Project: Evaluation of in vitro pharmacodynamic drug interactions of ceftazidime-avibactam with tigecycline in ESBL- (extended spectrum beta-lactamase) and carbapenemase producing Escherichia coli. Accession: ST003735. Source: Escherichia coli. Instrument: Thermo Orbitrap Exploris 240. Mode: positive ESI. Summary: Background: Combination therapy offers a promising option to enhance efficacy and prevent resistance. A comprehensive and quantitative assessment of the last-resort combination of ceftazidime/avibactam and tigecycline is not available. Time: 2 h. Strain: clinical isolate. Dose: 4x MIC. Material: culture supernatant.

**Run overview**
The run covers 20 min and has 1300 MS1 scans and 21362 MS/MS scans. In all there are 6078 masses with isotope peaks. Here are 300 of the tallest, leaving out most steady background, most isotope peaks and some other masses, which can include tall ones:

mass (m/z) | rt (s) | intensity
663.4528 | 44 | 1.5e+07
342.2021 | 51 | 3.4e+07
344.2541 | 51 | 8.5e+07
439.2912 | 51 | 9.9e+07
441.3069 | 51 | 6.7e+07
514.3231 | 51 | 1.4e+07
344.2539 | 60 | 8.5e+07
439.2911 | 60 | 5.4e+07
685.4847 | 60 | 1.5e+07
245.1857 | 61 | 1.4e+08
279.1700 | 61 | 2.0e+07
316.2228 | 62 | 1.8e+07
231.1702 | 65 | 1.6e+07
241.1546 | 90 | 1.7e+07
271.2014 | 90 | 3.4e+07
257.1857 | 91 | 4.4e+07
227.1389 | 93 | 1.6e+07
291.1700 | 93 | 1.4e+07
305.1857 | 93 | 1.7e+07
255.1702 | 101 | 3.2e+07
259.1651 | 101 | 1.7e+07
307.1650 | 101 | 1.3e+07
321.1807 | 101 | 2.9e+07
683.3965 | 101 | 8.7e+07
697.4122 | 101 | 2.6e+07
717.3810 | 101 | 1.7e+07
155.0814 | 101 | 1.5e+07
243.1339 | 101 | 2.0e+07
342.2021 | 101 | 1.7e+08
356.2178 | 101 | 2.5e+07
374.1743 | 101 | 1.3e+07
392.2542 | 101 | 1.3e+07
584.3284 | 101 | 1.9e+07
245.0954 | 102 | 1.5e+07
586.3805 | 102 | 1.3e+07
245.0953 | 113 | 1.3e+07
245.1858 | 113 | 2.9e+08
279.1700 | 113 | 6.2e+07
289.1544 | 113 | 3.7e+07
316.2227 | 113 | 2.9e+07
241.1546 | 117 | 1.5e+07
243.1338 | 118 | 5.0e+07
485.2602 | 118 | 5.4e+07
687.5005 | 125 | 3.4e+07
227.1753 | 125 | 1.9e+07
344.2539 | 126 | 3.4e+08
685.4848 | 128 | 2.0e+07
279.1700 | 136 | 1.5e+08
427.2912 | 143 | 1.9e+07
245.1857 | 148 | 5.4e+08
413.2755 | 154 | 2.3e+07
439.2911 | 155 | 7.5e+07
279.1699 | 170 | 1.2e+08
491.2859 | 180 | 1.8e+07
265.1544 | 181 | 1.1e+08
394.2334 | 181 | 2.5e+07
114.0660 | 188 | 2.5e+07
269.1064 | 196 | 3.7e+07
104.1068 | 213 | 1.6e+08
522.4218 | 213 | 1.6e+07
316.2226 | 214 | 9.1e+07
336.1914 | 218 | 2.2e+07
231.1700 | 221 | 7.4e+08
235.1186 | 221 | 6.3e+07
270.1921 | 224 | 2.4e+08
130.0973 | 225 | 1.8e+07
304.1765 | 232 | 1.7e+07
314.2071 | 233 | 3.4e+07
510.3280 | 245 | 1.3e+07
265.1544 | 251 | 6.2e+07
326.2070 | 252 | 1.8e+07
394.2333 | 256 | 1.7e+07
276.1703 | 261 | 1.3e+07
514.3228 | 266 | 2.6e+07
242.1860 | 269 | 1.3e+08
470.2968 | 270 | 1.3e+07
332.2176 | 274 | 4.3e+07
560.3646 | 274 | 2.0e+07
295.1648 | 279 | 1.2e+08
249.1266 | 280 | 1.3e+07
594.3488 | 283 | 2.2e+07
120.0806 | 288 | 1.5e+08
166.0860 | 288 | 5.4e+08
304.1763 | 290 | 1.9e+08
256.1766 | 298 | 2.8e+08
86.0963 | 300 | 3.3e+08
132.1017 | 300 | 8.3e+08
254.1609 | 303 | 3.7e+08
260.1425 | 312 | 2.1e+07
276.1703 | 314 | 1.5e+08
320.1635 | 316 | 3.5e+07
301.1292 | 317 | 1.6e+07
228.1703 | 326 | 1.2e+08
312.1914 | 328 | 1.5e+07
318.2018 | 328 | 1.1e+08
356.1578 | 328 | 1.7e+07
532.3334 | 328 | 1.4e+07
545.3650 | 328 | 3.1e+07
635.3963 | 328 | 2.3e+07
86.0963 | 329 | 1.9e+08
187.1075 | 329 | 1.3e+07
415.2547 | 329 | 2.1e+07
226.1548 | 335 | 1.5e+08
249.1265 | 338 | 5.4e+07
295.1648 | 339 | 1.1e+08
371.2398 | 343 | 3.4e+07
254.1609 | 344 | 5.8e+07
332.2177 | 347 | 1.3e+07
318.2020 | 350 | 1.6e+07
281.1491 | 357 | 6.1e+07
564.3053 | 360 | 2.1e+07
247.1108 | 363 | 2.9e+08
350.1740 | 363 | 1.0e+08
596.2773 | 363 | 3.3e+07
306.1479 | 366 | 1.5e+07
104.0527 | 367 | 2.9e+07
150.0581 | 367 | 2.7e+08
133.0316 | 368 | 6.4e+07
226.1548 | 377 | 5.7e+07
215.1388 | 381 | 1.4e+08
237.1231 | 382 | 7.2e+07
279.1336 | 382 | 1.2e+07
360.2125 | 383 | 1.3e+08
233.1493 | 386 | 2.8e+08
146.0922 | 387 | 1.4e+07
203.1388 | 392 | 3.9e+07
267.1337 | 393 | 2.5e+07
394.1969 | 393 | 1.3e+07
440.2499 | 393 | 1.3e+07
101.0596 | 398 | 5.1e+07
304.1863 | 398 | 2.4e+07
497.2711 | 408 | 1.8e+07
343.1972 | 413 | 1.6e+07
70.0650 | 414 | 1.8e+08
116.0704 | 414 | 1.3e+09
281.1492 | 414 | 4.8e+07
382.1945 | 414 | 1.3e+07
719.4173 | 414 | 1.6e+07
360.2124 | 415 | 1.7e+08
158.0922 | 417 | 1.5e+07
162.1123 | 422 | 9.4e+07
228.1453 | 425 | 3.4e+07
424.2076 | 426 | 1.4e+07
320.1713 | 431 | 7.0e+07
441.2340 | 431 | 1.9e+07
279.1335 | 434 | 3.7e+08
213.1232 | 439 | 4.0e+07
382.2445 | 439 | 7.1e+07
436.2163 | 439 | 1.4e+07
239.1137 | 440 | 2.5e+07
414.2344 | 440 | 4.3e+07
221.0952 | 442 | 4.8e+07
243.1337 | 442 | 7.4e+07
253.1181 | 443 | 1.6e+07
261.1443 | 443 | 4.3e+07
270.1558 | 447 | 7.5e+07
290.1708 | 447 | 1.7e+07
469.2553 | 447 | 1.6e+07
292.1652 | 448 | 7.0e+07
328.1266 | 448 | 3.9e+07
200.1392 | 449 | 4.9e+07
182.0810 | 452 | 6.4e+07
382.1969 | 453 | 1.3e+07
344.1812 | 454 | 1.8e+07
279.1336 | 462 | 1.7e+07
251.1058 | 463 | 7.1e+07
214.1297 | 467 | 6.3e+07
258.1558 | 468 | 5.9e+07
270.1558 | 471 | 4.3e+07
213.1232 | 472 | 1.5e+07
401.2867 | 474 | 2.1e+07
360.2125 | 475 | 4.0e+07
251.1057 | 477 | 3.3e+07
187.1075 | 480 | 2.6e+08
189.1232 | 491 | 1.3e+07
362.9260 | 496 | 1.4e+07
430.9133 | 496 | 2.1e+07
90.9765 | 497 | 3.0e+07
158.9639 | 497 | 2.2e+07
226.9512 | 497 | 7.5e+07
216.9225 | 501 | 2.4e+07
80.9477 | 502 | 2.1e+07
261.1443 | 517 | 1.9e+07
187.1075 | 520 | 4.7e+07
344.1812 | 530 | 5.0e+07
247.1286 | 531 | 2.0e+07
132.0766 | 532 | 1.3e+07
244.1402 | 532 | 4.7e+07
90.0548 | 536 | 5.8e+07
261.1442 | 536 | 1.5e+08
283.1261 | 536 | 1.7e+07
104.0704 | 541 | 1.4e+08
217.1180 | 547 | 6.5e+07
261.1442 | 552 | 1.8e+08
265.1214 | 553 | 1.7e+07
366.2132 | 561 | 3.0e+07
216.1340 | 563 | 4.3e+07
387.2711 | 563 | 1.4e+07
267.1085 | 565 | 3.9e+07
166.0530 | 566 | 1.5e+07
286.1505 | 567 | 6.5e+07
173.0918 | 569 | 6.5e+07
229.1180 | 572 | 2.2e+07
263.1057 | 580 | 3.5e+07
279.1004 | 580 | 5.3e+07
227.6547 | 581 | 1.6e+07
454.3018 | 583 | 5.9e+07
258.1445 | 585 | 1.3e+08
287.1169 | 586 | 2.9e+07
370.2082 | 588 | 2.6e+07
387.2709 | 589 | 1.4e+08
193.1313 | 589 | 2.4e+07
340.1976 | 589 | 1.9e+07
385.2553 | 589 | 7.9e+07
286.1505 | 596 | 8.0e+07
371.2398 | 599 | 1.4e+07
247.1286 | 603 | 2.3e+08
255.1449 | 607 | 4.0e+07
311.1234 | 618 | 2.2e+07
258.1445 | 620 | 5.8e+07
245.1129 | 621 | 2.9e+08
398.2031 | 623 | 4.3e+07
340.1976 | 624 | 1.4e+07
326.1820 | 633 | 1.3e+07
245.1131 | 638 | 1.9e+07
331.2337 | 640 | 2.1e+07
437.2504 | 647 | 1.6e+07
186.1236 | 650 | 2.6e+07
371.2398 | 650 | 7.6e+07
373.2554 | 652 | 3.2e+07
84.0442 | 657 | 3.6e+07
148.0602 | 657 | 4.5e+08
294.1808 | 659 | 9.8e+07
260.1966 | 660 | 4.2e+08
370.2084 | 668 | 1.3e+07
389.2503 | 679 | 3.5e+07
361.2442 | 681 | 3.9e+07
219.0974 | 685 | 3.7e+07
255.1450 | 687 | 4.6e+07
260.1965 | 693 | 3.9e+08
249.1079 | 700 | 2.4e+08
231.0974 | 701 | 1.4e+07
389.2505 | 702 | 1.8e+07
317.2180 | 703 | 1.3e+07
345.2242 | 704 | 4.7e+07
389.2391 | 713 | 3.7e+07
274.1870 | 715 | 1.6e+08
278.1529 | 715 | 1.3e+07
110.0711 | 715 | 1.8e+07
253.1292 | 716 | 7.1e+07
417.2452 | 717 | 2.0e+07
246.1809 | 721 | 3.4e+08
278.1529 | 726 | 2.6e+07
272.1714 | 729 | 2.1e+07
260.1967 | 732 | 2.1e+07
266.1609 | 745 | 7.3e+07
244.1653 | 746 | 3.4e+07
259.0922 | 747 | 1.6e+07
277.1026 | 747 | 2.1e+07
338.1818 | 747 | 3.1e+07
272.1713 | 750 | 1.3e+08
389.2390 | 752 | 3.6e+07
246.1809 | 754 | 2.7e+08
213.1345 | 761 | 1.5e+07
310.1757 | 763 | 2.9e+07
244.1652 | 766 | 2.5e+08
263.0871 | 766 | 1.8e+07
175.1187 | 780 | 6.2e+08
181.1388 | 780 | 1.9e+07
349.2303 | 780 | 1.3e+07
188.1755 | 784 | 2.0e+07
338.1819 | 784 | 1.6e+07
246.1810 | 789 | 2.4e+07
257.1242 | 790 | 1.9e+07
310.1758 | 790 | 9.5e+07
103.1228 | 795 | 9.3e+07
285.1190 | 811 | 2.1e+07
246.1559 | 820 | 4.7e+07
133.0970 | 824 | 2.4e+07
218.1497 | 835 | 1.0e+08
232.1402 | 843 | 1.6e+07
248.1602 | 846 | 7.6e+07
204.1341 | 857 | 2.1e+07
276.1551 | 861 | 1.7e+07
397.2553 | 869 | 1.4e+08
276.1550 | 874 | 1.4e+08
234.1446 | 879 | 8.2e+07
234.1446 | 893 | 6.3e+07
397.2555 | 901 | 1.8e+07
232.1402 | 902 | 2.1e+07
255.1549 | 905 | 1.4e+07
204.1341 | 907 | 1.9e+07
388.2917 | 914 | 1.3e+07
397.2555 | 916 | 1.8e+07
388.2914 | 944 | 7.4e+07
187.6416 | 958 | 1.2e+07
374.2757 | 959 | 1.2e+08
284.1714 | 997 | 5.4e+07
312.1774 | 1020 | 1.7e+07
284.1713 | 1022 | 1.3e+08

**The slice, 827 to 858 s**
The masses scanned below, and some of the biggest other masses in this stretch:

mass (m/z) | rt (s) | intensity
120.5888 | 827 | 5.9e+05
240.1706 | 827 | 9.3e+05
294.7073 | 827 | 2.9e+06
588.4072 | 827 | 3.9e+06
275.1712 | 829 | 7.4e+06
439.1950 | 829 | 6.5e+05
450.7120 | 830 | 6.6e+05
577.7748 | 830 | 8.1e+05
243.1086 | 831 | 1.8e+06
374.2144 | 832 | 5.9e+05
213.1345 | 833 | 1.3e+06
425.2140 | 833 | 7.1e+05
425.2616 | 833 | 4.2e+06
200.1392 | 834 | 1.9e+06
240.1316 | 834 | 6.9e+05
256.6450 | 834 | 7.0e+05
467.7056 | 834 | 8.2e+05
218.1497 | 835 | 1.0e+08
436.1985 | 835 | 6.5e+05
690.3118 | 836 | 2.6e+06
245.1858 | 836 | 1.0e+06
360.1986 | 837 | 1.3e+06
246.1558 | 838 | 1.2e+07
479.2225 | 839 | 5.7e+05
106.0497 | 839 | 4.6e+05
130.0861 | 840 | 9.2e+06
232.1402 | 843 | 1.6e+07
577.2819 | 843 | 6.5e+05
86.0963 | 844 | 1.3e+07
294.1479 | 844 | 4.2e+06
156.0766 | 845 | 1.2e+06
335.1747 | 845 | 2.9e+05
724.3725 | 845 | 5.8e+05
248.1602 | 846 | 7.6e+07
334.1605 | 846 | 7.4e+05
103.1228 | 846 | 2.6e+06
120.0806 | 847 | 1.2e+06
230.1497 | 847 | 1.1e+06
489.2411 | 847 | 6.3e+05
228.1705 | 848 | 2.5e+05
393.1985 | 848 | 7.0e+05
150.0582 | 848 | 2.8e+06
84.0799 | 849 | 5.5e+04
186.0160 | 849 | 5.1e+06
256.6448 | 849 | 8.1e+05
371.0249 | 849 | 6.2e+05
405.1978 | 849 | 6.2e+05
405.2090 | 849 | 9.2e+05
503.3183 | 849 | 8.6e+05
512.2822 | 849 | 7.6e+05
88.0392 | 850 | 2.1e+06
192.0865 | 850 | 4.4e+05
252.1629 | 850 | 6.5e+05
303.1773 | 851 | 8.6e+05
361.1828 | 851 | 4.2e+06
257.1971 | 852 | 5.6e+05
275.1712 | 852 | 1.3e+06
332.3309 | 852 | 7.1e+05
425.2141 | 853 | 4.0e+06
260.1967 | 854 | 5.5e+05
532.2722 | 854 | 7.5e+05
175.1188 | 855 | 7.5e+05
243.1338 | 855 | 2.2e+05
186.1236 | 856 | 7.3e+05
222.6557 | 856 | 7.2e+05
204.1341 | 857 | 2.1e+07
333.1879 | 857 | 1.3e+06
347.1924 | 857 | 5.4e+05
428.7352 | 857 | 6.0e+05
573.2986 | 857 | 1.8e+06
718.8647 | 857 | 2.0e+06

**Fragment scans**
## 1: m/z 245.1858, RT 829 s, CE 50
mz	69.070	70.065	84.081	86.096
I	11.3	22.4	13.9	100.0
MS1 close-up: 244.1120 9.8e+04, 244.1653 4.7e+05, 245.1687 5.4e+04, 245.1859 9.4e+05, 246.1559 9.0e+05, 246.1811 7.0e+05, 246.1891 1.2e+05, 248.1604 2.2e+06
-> Tentatively H-Leu-Ile-OH, CCC(C)C(NC(=O)C(N)CC(C)C)C(=O)O or a related isomer (C12H24N2O3, [M+H]+). Estimated probability 0.57.
Annotated peaks: m/z 86.096 C5H12N+; m/z 84.081 C5H10N+; m/z 70.065 C4H8N+; m/z 69.070 C5H9+

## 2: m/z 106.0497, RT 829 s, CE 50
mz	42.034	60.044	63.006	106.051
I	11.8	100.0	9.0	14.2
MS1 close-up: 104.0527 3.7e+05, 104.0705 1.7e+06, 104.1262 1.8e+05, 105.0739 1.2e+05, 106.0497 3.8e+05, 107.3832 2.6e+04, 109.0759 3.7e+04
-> Tentatively SERINE, NC(CO)C(=O)O (C3H7NO3, [M+H]+). Estimated probability 0.51.
Annotated peaks: m/z 106.051 C3H8NO3+ (precursor); m/z 60.044 C2H6NO+ (loss of CH2O2); m/z 42.034 C2H4N+ (loss of CH2O2 + H2O)
Candidates for C3H7NO3 [M+H]+, with the chance of each: SERINE, NC(CO)C(=O)O (51%); something else (49%)

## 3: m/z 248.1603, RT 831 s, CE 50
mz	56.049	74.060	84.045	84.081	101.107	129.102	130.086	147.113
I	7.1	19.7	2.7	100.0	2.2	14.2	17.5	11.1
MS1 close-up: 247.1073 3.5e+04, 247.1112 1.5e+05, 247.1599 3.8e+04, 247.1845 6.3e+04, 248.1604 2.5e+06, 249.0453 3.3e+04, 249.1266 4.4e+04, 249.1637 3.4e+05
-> [M+H]+ of C10H21N3O4; probably Thr-Lys, CC(O)C(N)C(=O)NC(CCCCN)C(=O)O or a near isomer. Estimated probability 0.73.
Annotated peaks: m/z 147.113 C6H15N2O2+; m/z 130.086 C6H12NO2+; m/z 129.102 C6H13N2O+; m/z 84.081 C5H10N+; m/z 74.060 C3H8NO+; m/z 56.049 C3H6N+

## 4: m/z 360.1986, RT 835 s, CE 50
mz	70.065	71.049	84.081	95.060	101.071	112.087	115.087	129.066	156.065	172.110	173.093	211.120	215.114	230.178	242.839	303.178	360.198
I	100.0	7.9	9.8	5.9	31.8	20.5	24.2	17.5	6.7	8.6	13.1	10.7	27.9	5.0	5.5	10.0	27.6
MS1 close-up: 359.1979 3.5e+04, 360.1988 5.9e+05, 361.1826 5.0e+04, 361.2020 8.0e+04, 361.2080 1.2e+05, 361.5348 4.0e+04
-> C13H26N7O5+; most likely C13H25N7O5 as [M+H]+. No structure assigned. Estimated probability 0.94. Likely class: Polypeptides.
Annotated peaks: m/z 360.198 C13H26N7O5+ (precursor); m/z 303.178 C11H23N6O4+ (loss of C2H3NO); m/z 215.114 C8H15N4O3+; m/z 173.093 C7H13N2O3+; m/z 156.065 C7H10NO3+; m/z 129.066 C5H9N2O2+; m/z 115.087 C5H11N2O+; m/z 112.087 C5H10N3+; m/z 101.071 C4H9N2O+; m/z 95.060 C5H7N2+; m/z 84.081 C5H10N+; m/z 71.049 C4H7O+; m/z 70.065 C4H8N+

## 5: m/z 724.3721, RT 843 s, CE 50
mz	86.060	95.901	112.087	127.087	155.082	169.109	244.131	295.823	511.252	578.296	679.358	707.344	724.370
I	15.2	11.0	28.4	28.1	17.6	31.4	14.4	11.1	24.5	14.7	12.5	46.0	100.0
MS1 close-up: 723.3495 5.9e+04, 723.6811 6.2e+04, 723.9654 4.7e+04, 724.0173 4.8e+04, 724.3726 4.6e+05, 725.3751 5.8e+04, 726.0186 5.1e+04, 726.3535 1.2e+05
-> Small ions: 127.087 C6H11N2O+, 112.087 C5H10N3+, 86.060 C4H8NO+. No formula scored well. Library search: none.

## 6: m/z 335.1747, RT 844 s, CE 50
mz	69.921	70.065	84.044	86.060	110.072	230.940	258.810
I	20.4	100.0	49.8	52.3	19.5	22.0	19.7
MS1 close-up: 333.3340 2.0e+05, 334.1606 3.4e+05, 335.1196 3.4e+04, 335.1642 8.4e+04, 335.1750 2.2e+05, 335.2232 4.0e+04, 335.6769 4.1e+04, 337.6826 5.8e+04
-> Best ion formula, uncertain: C21H23N2O2+. Estimated probability 0.57.
Annotated peaks: m/z 86.060 C4H8NO+; m/z 84.044 C4H6NO+; m/z 70.065 C4H8N+

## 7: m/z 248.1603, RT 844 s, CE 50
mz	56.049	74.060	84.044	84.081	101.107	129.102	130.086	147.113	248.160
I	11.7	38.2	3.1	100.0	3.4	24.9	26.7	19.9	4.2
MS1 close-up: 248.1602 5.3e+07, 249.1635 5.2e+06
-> C10H22N3O4+; most likely C10H21N3O4 as [M+H]+. No structure assigned. Estimated probability 0.98.
Annotated peaks: m/z 248.160 C10H22N3O4+ (precursor); m/z 147.113 C6H15N2O2+; m/z 130.086 C6H12NO2+; m/z 129.102 C6H13N2O+; m/z 84.081 C5H10N+; m/z 74.060 C3H8NO+; m/z 56.049 C3H6N+
Candidates for C10H21N3O4 [M+H]+, with the chance of each: Lysyl threonine, CC(O)C(NC(=O)C(N)CCCCN)C(=O)O (29%); Thr-Lys, CC(O)C(N)C(=O)NC(CCCCN)C(=O)O (5%); something else (66%)

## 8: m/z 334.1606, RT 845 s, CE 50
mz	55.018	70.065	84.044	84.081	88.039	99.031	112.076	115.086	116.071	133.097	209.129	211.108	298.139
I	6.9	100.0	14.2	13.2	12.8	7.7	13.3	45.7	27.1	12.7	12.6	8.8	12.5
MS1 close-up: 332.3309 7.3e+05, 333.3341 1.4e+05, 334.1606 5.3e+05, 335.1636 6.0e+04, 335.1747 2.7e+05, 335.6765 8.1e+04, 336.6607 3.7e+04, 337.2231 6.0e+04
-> C13H24N3O7+; most likely C13H23N3O7 as [M+H]+. No structure assigned. Estimated probability 0.98. Likely class: Carboxylic acids and derivatives.
Annotated peaks: m/z 298.139 C13H20N3O5+ (loss of 2 H2O); m/z 211.108 C10H15N2O3+; m/z 209.129 C11H17N2O2+; m/z 133.097 C5H13N2O2+; m/z 116.071 C5H10NO2+; m/z 115.086 C5H11N2O+; m/z 112.076 C6H10NO+; m/z 88.039 C3H6NO2+; m/z 84.081 C5H10N+; m/z 84.044 C4H6NO+; m/z 70.065 C4H8N+; m/z 55.018 C3H3O+

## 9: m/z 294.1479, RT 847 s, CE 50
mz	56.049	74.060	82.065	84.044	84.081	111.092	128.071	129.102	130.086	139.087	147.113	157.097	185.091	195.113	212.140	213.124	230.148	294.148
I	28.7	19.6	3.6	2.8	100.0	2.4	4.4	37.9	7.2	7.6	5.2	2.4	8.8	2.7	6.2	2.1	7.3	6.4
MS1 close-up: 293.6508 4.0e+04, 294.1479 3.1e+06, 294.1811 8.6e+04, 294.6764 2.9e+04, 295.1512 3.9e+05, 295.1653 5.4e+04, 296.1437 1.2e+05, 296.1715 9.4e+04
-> C11H24N3O4S+; most likely C11H23N3O4S as [M+H]+. No structure assigned. Estimated probability 0.99.
Annotated peaks: m/z 294.148 C11H24N3O4S+ (precursor); m/z 212.140 C10H18N3O2+; m/z 185.091 C8H13N2O3+; m/z 147.113 C6H15N2O2+; m/z 139.087 C7H11N2O+; m/z 130.086 C6H12NO2+; m/z 129.102 C6H13N2O+; m/z 128.071 C6H10NO2+; m/z 84.081 C5H10N+; m/z 74.060 C3H8NO+; m/z 56.049 C3H6N+
Candidates for C11H23N3O4S [M+H]+, with the chance of each: 2-(2,6-diaminohexanoylamino)-4-methylsulfinylbutanoic acid, CS(=O)CCC(NC(=O)C(N)CCCCN)C(=O)O (25%); CS(=O)CCC(N)C(=O)NC(CCCCN)C(=O)O (in silico) (6%); something else (69%)

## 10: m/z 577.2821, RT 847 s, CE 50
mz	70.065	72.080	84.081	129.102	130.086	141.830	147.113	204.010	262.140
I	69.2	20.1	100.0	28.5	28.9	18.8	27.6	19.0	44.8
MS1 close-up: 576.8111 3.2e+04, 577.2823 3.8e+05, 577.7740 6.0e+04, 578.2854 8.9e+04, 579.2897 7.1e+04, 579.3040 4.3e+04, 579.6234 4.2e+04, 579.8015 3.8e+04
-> Composition C23H41N6O11+; not identified further. Estimated probability 1.00.
Annotated peaks: m/z 262.140 C10H20N3O5+; m/z 147.113 C6H15N2O2+; m/z 130.086 C6H12NO2+; m/z 129.102 C6H13N2O+; m/z 84.081 C5H10N+; m/z 72.080 C4H10N+; m/z 70.065 C4H8N+

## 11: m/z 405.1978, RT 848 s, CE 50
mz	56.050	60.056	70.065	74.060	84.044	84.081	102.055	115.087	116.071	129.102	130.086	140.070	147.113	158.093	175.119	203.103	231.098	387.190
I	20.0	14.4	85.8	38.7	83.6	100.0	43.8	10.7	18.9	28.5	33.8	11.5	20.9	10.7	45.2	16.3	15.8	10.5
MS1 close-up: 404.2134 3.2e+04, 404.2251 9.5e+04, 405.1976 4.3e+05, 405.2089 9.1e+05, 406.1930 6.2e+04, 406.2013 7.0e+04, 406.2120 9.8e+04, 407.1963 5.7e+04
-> C16H29N4O8+; most likely C16H28N4O8 as [M+H]+. No structure assigned. Estimated probability 0.96. Likely class: Polypeptides.
Annotated peaks: m/z 231.098 C9H15N2O5+; m/z 203.103 C8H15N2O4+; m/z 175.119 C6H15N4O2+; m/z 158.093 C6H12N3O2+; m/z 147.113 C6H15N2O2+; m/z 140.070 C7H10NO2+; m/z 130.086 C6H12NO2+; m/z 129.102 C6H13N2O+; m/z 116.071 C5H10NO2+; m/z 115.087 C5H11N2O+; m/z 102.055 C4H8NO2+; m/z 84.081 C5H10N+; m/z 84.044 C4H6NO+; m/z 74.060 C3H8NO+; m/z 70.065 C4H8N+; m/z 56.050 C3H6N+

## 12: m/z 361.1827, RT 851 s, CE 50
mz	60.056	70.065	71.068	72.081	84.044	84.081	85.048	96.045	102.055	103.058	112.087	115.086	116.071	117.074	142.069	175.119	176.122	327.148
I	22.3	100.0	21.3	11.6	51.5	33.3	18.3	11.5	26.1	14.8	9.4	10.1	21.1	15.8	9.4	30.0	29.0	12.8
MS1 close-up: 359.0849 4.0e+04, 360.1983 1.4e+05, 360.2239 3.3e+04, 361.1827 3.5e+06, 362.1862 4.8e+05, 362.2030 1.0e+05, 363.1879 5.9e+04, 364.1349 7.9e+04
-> C13H25N6O6+; most likely C13H24N6O6 as [M+H]+. No structure assigned. Estimated probability 0.96.
Annotated peaks: m/z 175.119 C6H15N4O2+; m/z 116.071 C5H10NO2+; m/z 115.086 C5H11N2O+; m/z 112.087 C5H10N3+; m/z 102.055 C4H8NO2+; m/z 96.045 C5H6NO+; m/z 84.081 C5H10N+; m/z 84.044 C4H6NO+; m/z 72.081 C4H10N+; m/z 70.065 C4H8N+
Candidates for C13H24N6O6 [M+H]+, with the chance of each: GER, NCC(=O)NC(CCC(=O)O)C(=O)NC(CCCN=C(N)N)C(=O)O (19%); glutamylglycylarginine, NC(N)=NCCCC(NC(=O)CNC(=O)C(N)CCC(=O)O)C(=O)O (6%); something else (75%)

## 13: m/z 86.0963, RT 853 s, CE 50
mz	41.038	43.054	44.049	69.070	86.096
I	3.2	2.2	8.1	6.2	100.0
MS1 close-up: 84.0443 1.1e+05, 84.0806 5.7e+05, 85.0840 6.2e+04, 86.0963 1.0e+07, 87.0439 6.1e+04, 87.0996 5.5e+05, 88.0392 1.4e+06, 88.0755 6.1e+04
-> Composition C5H12N+; not identified further. Possibly formed in the source. Estimated probability 1.00.
Annotated peaks: m/z 86.096 C5H12N+ (precursor); m/z 69.070 C5H9+ (loss of NH3); m/z 44.049 C2H6N+ (loss of C3H6); m/z 43.054 C3H7+ (loss of C2H5N); m/z 41.038 C3H5+ (loss of C2H7N)

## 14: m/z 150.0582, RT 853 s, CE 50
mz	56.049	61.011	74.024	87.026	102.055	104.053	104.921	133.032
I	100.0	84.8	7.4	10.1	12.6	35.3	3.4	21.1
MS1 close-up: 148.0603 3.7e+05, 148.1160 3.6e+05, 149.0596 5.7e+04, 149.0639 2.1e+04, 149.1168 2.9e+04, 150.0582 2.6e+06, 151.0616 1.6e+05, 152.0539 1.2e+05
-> [M+H]+ of Methionine (C5H11NO2S); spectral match. CSCCC(N)C(=O)O.
Annotated peaks: m/z 133.032 C5H9O2S+ (loss of NH3); m/z 104.053 C4H10NS+ (loss of CH2O2); m/z 102.055 C4H8NO2+ (loss of CH4S); m/z 87.026 C4H7S+ (loss of CH5NO2); m/z 74.024 C2H4NO2+ (loss of C3H8S); m/z 61.011 C2H5S+ (loss of C3H7NO2); m/z 56.049 C3H6N+ (loss of C2H6O2S)

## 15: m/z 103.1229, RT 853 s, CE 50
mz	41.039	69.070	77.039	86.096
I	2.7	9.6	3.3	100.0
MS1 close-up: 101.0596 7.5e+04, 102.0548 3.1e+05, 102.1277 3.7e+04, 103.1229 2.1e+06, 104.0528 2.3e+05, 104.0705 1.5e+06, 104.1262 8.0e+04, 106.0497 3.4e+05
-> [M+H]+ of C5H14N2: Cadaverine, NCCCCCN. Estimated probability 0.91.
Annotated peaks: m/z 86.096 C5H12N+ (loss of NH3)
Candidates for C5H14N2 [M+H]+, with the chance of each: Cadaverine, NCCCCCN (91%); something else (9%)

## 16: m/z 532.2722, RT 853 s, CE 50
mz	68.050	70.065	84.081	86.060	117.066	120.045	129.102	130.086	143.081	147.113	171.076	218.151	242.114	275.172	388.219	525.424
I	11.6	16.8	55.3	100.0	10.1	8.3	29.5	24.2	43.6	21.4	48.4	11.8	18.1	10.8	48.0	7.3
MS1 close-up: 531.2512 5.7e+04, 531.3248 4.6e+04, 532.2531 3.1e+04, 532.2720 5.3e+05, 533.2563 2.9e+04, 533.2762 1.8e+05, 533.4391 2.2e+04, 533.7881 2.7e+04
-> C21H38N7O9+; most likely C21H37N7O9 as [M+H]+. No structure assigned. Estimated probability 0.96.
Annotated peaks: m/z 388.219 C16H30N5O6+; m/z 275.172 C11H23N4O4+; m/z 171.076 C7H11N2O3+; m/z 147.113 C6H15N2O2+; m/z 143.081 C6H11N2O2+; m/z 130.086 C6H12NO2+; m/z 129.102 C6H13N2O+; m/z 120.045 C7H6NO+; m/z 117.066 C4H9N2O2+; m/z 86.060 C4H8NO+; m/z 84.081 C5H10N+; m/z 70.065 C4H8N+; m/z 68.050 C4H6N+

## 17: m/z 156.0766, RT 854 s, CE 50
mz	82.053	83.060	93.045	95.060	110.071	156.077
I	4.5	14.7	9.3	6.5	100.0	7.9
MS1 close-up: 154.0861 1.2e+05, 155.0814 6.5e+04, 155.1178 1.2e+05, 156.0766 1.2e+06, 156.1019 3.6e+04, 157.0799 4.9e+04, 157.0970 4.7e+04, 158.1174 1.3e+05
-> [M+H]+, C6H9N3O2, C(c1cnc[nH]1)C(N)C(=O)O, histidine [level 2].
Annotated peaks: m/z 156.077 C6H10N3O2+ (precursor); m/z 110.071 C5H8N3+ histidine immonium; m/z 95.060 C5H7N2+ (loss of CH3NO2); m/z 93.045 C5H5N2+ (loss of CH5NO2); m/z 83.060 C4H7N2+ (*Cc1cnc[nH]1)

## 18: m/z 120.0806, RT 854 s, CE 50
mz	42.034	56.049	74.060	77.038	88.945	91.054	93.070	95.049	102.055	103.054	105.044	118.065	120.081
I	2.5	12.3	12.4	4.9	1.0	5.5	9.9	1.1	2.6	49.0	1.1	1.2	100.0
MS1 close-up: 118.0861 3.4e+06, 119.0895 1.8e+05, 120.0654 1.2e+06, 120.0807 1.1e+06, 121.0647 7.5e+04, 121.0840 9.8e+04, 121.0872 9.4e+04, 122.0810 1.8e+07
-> Composition C8H10N+; not identified further. Possibly formed in the source. Estimated probability 1.00.
Annotated peaks: m/z 120.081 C8H10N+ (precursor); m/z 103.054 C8H7+ (loss of NH3); m/z 93.070 C7H9+ (loss of HCN); m/z 91.054 C7H7+ (loss of CH3N); m/z 77.038 C6H5+ (loss of C2H5N); m/z 56.049 C3H6N+ (loss of C5H4); m/z 42.034 C2H4N+ (loss of C6H6)

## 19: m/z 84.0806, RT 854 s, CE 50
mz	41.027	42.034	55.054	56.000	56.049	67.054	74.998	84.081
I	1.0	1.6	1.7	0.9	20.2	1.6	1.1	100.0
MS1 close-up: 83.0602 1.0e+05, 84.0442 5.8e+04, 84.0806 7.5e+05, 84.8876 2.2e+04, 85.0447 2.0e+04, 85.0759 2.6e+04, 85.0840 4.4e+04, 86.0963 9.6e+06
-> This mass peaks at the same time as that of scan 3, whose fragments include this mass, so it may be a piece formed before the scan. Without that clue: Composition C5H10N+; not identified further. Possibly formed in the source. Estimated probability 1.00.
Annotated peaks: m/z 84.081 C5H10N+ (precursor); m/z 67.054 C5H7+ (loss of NH3); m/z 56.049 C3H6N+ (loss of C2H4); m/z 55.054 C4H7+ (loss of CH3N); m/z 42.034 C2H4N+ (loss of C3H6)

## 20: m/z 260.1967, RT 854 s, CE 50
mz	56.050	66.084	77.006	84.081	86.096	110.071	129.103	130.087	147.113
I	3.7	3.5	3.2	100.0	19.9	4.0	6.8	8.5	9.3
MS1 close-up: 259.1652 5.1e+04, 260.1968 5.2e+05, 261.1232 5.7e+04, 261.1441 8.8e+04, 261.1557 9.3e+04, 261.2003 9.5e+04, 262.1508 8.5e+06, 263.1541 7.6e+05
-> [M+H]+ of H-Lys-Leu-OH (C12H25N3O3); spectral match. C(C)(C)CC(NC(=O)C(N)CCCCN)C(=O)O The isomer Lysyl-Isoleucine (CCC(C)C(NC(=O)C(N)CCCCN)C(=O)O) fits about as well.
Annotated peaks: m/z 147.113 C6H15N2O2+; m/z 130.087 C6H12NO2+; m/z 129.103 C6H13N2O+; m/z 86.096 C5H12N+; m/z 84.081 C5H10N+; m/z 56.050 C3H6N+

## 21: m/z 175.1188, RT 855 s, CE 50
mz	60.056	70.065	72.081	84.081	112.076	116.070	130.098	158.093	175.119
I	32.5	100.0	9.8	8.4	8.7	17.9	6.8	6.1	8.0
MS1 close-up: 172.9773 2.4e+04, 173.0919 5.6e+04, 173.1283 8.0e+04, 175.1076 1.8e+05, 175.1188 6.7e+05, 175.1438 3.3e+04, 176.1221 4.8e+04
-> C6H14N4O2, seen as [M+H]+. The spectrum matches Arginine, N=C(N)NCCCC(N)C(=O)O (MSI level 2).
Annotated peaks: m/z 175.119 C6H15N4O2+ (precursor); m/z 158.093 C6H12N3O2+ (loss of NH3); m/z 130.098 C5H12N3O+ (loss of CH3NO); m/z 116.070 C5H10NO2+ (*CCCC(N)C(=O)O); m/z 72.081 C4H10N+; m/z 70.065 C4H8N+

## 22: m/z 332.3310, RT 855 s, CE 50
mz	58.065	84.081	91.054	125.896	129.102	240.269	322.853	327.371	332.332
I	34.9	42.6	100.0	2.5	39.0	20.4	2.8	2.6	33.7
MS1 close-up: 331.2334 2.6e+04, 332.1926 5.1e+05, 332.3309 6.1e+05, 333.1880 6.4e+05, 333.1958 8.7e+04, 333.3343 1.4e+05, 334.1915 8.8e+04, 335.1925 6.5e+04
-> Benzyl-dimethyl-tetradecylammonium, CCCCCCCCCCCCCC[N+](C)(C)Cc1ccccc1 or a close isomer (C23H42N, [M]+). Estimated probability 0.97. Likely class: Benzene and substituted derivatives.
Annotated peaks: m/z 332.332 C23H42N+ (precursor); m/z 240.269 C16H34N+ (loss of C7H8); m/z 91.054 C7H7+; m/z 84.081 C5H10N+; m/z 58.065 C3H8N+

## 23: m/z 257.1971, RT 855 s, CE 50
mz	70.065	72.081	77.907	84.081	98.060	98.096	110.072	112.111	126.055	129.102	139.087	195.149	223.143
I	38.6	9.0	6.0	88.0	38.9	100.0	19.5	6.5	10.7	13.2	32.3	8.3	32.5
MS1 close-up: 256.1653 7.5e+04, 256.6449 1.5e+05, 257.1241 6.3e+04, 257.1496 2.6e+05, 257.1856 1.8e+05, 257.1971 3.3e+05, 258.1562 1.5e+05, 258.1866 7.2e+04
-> Composition C12H25N4O2+; not identified further. Estimated probability 0.93. Likely class: Carboxylic acids and derivatives.
Annotated peaks: m/z 195.149 C11H19N2O+ (loss of CH6N2O); m/z 139.087 C7H11N2O+; m/z 129.102 C6H13N2O+; m/z 126.055 C6H8NO2+; m/z 110.072 C5H8N3+; m/z 98.096 C6H12N+; m/z 98.060 C5H8NO+; m/z 84.081 C5H10N+; m/z 72.081 C4H10N+; m/z 70.065 C4H8N+

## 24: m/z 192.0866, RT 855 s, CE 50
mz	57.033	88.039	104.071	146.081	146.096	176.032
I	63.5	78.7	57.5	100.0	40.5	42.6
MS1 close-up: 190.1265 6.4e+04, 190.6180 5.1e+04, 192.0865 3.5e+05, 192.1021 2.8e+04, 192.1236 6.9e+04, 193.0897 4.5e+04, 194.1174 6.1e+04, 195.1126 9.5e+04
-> C7H14NO5+; most likely C7H13NO5 as [M+H]+. No structure assigned. Estimated probability 0.80.
Annotated peaks: m/z 146.081 C6H12NO3+ (loss of CH2O2); m/z 104.071 C4H10NO2+ (loss of C3H4O3); m/z 88.039 C3H6NO2+; m/z 57.033 C3H5O+

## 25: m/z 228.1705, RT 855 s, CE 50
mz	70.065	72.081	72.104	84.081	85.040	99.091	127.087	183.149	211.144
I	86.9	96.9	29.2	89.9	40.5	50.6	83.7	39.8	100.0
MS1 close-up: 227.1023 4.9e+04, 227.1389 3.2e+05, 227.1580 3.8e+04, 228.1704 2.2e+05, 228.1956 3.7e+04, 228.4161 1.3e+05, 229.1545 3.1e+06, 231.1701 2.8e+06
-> Composition C11H22N3O2+; not identified further. Estimated probability 0.97.
Annotated peaks: m/z 211.144 C11H19N2O2+ (loss of NH3); m/z 183.149 C10H19N2O+ (loss of CH3NO); m/z 127.087 C6H11N2O+; m/z 99.091 C5H11N2+; m/z 85.040 C3H5N2O+; m/z 84.081 C5H10N+; m/z 72.081 C4H10N+; m/z 70.065 C4H8N+

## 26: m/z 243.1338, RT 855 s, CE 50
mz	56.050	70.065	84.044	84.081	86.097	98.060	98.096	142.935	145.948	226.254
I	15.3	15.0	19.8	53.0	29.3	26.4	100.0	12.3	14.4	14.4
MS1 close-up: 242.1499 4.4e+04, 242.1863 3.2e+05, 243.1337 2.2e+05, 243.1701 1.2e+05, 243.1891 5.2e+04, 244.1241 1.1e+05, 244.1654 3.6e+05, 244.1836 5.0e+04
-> Composition C11H19N2O4+; not identified further. Estimated probability 0.99.
Annotated peaks: m/z 98.096 C6H12N+; m/z 98.060 C5H8NO+; m/z 86.097 C5H12N+; m/z 84.081 C5H10N+; m/z 84.044 C4H6NO+; m/z 70.065 C4H8N+; m/z 56.050 C3H6N+

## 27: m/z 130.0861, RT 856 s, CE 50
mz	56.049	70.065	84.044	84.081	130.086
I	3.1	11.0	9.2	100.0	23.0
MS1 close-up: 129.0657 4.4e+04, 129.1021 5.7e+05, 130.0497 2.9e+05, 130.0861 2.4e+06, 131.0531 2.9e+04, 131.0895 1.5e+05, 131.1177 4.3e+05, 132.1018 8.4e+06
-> Composition C6H12NO2+; not identified further. Possibly formed in the source. Estimated probability 1.00.
Annotated peaks: m/z 130.086 C6H12NO2+ (precursor); m/z 84.081 C5H10N+ (loss of CH2O2); m/z 84.044 C4H6NO+ (loss of C2H6O); m/z 70.065 C4H8N+ (loss of C2H4O2)

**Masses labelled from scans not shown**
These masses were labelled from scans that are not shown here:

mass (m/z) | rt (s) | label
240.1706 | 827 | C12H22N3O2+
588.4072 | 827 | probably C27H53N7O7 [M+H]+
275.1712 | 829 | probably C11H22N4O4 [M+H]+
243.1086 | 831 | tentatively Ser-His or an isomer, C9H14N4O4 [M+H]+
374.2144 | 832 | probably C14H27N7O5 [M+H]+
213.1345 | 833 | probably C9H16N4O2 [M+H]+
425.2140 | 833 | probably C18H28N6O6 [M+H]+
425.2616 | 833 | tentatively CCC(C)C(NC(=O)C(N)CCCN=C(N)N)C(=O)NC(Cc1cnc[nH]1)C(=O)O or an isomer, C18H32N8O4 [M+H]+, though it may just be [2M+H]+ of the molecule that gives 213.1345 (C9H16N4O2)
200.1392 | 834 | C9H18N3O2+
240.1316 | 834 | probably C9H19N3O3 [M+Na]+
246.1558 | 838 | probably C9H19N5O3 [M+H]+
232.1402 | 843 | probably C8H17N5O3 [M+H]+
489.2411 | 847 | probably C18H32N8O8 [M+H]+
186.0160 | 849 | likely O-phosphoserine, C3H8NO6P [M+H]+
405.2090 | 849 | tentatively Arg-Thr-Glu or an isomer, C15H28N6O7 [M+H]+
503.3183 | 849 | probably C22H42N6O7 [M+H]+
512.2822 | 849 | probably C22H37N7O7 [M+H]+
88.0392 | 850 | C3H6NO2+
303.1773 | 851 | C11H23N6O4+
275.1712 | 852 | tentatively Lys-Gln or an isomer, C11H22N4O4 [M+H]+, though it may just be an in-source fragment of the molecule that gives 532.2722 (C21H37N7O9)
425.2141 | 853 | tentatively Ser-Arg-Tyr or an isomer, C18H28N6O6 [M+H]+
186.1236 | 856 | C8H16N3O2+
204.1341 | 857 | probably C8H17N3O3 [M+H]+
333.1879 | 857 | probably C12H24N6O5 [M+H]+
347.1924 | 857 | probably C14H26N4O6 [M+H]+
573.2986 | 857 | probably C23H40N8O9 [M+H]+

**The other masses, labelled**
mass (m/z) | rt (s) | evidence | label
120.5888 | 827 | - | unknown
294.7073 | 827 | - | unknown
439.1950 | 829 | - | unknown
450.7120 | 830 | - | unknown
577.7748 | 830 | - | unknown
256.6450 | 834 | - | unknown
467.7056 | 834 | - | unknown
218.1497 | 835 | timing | probably [M+H]+ of the molecule that gives 240.1316 (C9H19N3O3)
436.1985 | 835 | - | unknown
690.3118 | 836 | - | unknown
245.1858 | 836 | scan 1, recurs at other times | tentatively H-Leu-Ile-OH or an isomer, C12H24N2O3 [M+H]+ (perhaps background, or a peak's tail)
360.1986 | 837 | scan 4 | probably C13H25N7O5 [M+H]+
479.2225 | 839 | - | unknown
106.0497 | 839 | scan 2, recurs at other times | tentatively SERINE, C3H7NO3 [M+H]+ (perhaps background, or a peak's tail)
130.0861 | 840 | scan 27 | C6H12NO2+
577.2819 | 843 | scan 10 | C23H41N6O11+
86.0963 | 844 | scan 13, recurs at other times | C5H12N+ (perhaps background, or a peak's tail)
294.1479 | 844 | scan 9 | probably C11H23N3O4S [M+H]+
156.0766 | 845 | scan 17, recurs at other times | putatively histidine, C6H9N3O2 [M+H]+ (perhaps background, or a peak's tail)
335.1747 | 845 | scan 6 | tentatively C21H23N2O2+
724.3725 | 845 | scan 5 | unknown
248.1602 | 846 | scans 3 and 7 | likely Thr-Lys or an isomer, C10H21N3O4 [M+H]+
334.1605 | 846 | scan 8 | probably C13H23N3O7 [M+H]+
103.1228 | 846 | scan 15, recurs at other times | Cadaverine, C5H14N2 [M+H]+ (perhaps background, or a peak's tail)
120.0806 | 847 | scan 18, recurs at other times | C8H10N+ (perhaps background, or a peak's tail)
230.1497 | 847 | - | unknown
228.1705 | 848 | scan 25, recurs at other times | C11H22N3O2+ (perhaps background, or a peak's tail)
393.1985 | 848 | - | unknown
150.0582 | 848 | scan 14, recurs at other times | putatively Methionine, C5H11NO2S [M+H]+ (perhaps background, or a peak's tail)
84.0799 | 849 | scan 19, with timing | C5H10N+, probably an in-source fragment of the molecule that gives 248.1602 (likely Thr-Lys or an isomer)
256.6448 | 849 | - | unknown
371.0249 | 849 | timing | probably [2M+H]+ of the molecule that gives 186.0160 (likely O-phosphoserine)
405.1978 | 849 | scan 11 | probably C16H28N4O8 [M+H]+
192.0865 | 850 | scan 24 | probably C7H13NO5 [M+H]+
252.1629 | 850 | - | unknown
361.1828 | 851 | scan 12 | probably C13H24N6O6 [M+H]+
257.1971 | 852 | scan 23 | C12H25N4O2+
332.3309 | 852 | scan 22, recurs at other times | Benzyl-dimethyl-tetradecylammonium or an isomer, C23H42N [M]+, usually a lab contaminant (perhaps background, or a peak's tail)
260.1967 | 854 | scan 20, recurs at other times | putatively H-Lys-Leu-OH or an isomer, C12H25N3O3 [M+H]+ (perhaps background, or a peak's tail)
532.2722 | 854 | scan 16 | probably C21H37N7O9 [M+H]+
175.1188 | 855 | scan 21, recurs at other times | putatively Arginine, C6H14N4O2 [M+H]+ (perhaps background, or a peak's tail)
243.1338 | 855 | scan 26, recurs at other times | C11H19N2O4+ (perhaps background, or a peak's tail)
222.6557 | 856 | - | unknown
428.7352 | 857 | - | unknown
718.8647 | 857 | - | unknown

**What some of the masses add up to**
- At 834 s, 2 masses probably come from one molecule, C9H19N3O3: 240.1316 [M+Na]+ and 218.1497 [M+H]+.
- At 846 s, 2 masses probably come from one molecule, likely Thr-Lys or an isomer (C10H21N3O4): 248.1602 [M+H]+ and 84.0799 fragment.
- At 849 s, 2 masses probably come from one molecule, likely O-phosphoserine (C3H8NO6P): 186.0160 [M+H]+ and 371.0249 [2M+H]+.